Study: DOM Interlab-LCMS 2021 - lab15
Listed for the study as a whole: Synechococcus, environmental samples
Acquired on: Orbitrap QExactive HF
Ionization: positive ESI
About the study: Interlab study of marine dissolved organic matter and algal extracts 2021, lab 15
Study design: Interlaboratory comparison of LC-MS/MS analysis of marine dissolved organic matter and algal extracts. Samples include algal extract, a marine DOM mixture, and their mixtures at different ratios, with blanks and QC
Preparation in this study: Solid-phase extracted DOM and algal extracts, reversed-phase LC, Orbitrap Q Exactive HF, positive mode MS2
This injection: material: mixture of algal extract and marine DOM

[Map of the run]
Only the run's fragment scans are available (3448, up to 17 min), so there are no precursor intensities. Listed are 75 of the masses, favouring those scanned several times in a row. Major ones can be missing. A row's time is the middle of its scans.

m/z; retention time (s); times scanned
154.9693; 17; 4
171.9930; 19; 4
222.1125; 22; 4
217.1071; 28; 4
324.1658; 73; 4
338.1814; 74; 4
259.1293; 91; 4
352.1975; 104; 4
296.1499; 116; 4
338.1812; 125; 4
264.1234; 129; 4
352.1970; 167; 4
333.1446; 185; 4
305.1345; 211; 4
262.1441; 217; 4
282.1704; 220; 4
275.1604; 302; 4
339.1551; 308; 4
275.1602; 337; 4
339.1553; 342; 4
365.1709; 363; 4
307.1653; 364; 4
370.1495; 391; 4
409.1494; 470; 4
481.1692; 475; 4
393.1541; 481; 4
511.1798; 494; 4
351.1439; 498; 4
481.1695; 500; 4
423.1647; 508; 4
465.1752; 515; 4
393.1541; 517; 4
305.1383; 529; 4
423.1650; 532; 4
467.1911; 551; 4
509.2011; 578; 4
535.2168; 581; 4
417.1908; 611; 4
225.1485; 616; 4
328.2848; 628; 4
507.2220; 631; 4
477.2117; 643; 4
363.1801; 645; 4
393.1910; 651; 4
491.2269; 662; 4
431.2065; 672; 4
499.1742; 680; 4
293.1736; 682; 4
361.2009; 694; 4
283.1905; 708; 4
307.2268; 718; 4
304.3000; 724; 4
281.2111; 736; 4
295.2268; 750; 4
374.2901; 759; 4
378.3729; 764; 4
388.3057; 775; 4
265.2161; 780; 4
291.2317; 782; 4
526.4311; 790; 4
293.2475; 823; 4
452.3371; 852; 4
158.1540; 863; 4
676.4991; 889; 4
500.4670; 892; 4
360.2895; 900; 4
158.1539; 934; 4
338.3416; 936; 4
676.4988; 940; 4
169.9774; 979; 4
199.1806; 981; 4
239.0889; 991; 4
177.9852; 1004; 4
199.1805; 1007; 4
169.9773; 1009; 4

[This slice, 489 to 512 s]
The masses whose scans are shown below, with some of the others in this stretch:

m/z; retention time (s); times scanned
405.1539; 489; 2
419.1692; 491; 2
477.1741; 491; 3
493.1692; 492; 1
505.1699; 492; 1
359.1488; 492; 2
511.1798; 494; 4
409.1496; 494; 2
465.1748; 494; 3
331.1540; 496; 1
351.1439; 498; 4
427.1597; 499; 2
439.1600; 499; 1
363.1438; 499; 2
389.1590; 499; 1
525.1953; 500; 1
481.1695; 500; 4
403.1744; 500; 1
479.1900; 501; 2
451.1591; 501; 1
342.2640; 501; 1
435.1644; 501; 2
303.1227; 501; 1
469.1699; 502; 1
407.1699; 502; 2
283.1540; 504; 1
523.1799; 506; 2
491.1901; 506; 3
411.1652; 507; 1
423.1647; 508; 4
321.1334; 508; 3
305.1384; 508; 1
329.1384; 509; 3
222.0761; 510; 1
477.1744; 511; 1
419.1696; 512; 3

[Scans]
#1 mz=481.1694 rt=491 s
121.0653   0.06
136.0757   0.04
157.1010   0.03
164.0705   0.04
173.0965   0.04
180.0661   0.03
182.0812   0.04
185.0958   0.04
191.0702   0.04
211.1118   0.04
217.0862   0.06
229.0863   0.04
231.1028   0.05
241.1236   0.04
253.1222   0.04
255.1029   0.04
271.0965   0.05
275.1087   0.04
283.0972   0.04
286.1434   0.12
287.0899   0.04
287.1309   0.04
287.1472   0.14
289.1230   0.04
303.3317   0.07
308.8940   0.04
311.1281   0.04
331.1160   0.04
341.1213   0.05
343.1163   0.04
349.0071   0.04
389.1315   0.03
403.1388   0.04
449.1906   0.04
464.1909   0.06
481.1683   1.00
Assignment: Low-mass fragments fit 157.1010 C12H13+, 136.0757 C8H10NO+, 121.0653 C8H9O+.

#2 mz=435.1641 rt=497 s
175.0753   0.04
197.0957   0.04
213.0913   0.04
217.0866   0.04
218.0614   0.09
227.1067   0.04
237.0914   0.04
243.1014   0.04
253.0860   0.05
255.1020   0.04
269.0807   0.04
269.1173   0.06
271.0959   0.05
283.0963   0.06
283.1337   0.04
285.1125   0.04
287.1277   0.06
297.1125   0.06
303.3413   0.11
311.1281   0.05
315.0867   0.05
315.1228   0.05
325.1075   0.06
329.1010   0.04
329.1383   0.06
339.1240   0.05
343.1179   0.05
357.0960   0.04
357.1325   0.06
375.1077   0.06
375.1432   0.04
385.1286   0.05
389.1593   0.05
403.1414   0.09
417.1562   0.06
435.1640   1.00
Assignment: Precursor loses CH2O2 to 389.1593, C2H4O2 to 375.1432, C6H12O6 to 255.1020. Ion formula probably C22H27O9+. (p = 0.81)

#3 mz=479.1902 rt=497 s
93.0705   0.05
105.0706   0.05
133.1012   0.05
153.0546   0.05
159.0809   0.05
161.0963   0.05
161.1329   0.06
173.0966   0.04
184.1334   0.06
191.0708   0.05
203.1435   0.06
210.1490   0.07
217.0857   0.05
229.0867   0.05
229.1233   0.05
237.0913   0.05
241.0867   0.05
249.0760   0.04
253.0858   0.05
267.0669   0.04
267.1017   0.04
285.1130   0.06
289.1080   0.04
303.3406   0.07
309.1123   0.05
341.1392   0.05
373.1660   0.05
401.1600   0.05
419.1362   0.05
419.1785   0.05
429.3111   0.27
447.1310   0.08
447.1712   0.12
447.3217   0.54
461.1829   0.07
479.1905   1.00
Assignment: Ion formula probably C24H31O10+. A better scan would help confirm this.

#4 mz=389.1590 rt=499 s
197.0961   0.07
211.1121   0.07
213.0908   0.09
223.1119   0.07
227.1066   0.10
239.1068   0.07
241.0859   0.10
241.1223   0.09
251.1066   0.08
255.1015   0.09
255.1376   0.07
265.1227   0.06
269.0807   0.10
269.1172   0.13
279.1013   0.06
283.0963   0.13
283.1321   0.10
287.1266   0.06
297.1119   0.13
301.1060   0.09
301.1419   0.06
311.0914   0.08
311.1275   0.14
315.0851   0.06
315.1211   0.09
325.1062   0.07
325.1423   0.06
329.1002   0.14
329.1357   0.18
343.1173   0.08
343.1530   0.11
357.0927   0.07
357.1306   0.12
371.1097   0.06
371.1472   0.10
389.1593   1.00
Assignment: Precursor loses C2H6O to 343.1173, C6H10O5 to 227.1066. Composition C21H25O7+; not identified further. (p = 0.99)

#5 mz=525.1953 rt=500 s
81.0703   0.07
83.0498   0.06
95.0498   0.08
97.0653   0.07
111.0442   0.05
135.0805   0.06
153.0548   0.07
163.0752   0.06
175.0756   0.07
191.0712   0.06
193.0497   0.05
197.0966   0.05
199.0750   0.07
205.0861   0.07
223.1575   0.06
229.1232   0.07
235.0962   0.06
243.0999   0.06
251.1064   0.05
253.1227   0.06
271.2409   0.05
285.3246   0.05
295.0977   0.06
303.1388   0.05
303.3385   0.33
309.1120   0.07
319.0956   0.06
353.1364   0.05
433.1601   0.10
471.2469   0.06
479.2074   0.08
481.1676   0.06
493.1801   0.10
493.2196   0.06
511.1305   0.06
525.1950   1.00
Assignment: Low-mass fragments fit 153.0548 C8H9O3+, 135.0805 C9H11O+, 97.0653 C6H9O+, 95.0498 C6H7O+, 81.0703 C6H9+.

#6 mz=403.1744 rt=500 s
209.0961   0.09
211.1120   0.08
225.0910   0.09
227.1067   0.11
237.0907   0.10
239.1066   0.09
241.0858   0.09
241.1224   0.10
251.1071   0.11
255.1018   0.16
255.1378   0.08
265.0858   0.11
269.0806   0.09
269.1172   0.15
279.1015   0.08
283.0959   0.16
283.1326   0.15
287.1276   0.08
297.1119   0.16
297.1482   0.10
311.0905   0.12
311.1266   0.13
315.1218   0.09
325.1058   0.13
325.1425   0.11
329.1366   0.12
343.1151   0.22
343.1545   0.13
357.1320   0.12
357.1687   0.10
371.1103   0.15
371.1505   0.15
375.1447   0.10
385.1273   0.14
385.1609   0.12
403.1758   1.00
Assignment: Precursor loses C2H4 to 375.1447, CH2O2 to 357.1687, C2H4O2 to 343.1545, C6H10O5 to 241.1224. Composition C22H27O7+; not identified further. (p = 0.94)

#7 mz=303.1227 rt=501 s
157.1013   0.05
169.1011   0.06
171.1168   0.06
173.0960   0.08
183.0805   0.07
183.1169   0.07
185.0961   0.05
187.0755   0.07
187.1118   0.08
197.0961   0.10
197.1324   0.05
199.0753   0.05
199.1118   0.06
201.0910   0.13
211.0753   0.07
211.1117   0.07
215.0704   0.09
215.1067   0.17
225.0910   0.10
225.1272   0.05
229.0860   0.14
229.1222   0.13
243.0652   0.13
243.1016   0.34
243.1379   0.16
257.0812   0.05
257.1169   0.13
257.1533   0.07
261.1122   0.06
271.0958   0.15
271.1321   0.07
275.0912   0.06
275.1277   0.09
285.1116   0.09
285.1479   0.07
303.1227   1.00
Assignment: Composition C17H19O5+; not identified further. Possibly formed in the source. (p = 0.99)

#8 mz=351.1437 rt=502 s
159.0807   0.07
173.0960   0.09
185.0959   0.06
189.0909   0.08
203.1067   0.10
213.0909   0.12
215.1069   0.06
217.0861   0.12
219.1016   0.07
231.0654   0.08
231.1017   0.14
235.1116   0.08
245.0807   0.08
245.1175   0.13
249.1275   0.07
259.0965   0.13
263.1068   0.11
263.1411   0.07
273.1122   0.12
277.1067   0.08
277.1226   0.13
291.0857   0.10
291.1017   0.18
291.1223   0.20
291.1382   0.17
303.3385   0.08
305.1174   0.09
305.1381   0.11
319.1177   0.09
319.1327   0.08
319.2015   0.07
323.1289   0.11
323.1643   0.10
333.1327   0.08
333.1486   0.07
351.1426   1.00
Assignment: Precursor loses CH4O to 319.1177, CH2O2 to 305.1381, C2H4O2 to 291.1223, C6H10O5 to 189.0909. Ion formula probably C18H23O7+. (p = 0.64)

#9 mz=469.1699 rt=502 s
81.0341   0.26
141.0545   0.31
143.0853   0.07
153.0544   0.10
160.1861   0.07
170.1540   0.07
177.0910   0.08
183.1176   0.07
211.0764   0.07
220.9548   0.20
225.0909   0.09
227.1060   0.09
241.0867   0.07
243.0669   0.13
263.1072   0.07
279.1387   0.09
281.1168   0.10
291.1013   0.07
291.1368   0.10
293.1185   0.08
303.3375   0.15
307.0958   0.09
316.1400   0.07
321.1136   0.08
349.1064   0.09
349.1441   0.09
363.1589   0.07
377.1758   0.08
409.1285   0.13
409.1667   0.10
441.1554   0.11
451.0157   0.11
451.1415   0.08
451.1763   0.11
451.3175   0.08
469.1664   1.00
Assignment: Low-mass fragments fit 170.1540 C10H20NO+, 143.0853 C11H11+, 81.0341 C5H5O+.

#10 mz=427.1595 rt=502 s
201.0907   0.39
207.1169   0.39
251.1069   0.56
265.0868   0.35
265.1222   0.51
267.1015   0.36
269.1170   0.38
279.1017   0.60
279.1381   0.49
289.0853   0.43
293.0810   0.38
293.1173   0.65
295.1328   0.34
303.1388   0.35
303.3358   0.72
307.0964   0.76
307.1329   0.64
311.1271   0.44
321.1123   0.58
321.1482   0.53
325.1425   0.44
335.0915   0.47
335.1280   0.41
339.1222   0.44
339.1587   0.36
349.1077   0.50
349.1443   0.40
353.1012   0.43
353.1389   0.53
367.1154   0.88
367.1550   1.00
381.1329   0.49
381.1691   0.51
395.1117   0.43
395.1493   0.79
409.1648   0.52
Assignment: Ion formula probably C20H27O10+. This ion alone may not settle the call.

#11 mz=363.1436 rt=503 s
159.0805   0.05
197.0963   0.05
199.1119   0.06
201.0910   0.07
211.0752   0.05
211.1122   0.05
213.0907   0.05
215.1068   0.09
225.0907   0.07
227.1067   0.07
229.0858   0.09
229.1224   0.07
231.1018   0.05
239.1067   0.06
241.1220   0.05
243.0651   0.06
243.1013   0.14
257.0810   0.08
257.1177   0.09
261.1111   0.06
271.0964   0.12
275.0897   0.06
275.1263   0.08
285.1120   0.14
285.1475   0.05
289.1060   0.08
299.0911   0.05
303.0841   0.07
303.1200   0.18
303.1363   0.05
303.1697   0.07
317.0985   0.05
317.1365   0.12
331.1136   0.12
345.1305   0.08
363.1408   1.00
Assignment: Precursor loses C5H8O4 to 231.1018, C6H10O5 to 201.0910.

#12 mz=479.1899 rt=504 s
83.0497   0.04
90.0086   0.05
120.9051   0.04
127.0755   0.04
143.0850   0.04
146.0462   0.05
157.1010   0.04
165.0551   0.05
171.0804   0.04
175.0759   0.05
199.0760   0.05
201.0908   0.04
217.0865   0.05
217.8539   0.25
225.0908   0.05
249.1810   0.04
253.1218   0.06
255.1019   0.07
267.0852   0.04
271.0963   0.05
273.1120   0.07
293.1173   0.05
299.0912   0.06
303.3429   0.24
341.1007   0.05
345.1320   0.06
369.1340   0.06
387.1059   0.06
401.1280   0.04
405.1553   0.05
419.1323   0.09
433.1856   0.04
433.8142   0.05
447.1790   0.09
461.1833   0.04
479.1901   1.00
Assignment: Precursor loses CH2O2 to 433.1856. Ion formula probably C24H31O10+. A better scan would help confirm this.

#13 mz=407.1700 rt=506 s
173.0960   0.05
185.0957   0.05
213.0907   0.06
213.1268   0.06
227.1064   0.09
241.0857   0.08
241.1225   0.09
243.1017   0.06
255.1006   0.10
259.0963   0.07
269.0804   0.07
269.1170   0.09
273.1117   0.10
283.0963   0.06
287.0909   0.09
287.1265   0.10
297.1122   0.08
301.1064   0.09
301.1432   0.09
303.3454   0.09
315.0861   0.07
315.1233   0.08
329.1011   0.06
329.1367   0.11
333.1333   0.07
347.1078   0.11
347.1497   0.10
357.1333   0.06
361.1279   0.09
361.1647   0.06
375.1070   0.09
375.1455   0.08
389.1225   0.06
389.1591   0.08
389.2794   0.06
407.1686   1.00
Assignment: Precursor loses H2O to 389.1591, C2H6O to 361.1279, C2H4O2 to 347.1497, C6H12O6 to 227.1064. Ion C21H27O8+, likely [M+H]+ of C21H26O8; structure open. (p = 0.78).
Chance of each structure for C21H26O8 [M+H]+:
- Ailantinol A, COC(=O)C(C)C1CC(=O)OC2CC3C(C)=CC(=O)C(O)C3(C)C3C(=O)OCC213, p=0.38
- none of these, p=0.62

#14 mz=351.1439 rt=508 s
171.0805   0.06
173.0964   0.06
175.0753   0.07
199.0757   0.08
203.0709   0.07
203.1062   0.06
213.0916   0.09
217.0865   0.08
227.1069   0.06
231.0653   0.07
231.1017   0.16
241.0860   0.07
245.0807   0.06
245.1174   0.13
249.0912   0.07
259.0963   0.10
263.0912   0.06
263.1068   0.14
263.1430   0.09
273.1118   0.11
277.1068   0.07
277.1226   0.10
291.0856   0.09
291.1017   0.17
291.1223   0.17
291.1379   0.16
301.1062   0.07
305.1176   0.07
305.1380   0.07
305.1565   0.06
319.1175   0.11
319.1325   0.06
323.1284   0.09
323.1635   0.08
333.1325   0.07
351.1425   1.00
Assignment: Precursor loses CH4O to 319.1175, CH2O2 to 305.1380, C2H4O2 to 291.1223, C6H12O6 to 171.0805. Ion formula probably C18H23O7+. (p = 0.64)

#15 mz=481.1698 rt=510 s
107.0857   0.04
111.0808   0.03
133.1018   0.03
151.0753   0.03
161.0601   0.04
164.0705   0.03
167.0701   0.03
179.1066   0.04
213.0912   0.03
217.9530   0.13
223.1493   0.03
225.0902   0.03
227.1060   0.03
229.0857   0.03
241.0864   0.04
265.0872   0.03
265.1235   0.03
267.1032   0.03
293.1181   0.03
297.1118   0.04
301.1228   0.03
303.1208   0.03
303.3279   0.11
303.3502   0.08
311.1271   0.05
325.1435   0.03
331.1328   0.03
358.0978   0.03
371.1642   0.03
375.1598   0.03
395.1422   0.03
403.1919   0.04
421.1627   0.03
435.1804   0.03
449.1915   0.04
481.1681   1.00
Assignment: Low-mass fragments fit 133.1018 C10H13+, 111.0808 C7H11O+, 107.0857 C8H11+.

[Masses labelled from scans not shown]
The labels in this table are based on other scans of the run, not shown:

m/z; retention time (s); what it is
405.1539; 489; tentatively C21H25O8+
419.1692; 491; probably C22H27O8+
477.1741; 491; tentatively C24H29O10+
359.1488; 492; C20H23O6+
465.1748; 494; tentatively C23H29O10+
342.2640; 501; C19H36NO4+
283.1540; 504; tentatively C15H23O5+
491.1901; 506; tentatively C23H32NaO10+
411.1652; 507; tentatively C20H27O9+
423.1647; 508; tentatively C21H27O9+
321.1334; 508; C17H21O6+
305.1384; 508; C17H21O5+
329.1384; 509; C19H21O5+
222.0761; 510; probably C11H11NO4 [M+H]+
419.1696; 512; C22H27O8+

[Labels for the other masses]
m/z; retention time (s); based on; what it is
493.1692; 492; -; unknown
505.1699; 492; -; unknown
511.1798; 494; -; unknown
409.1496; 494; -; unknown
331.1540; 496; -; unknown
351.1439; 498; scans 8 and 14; tentatively C18H23O7+
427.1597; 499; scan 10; tentatively C20H27O10+
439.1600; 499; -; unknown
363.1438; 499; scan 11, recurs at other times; unknown (perhaps background, or a peak's tail)
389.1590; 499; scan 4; C21H25O7+
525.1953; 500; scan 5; unknown
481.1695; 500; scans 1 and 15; unknown
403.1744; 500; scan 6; C22H27O7+
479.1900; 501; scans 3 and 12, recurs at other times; tentatively C24H31O10+ (perhaps background, or a peak's tail)
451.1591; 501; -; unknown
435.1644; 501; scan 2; tentatively C22H27O9+
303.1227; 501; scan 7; C17H19O5+
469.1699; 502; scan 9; unknown
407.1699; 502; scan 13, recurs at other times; probably C21H26O8 [M+H]+ (perhaps background, or a peak's tail)
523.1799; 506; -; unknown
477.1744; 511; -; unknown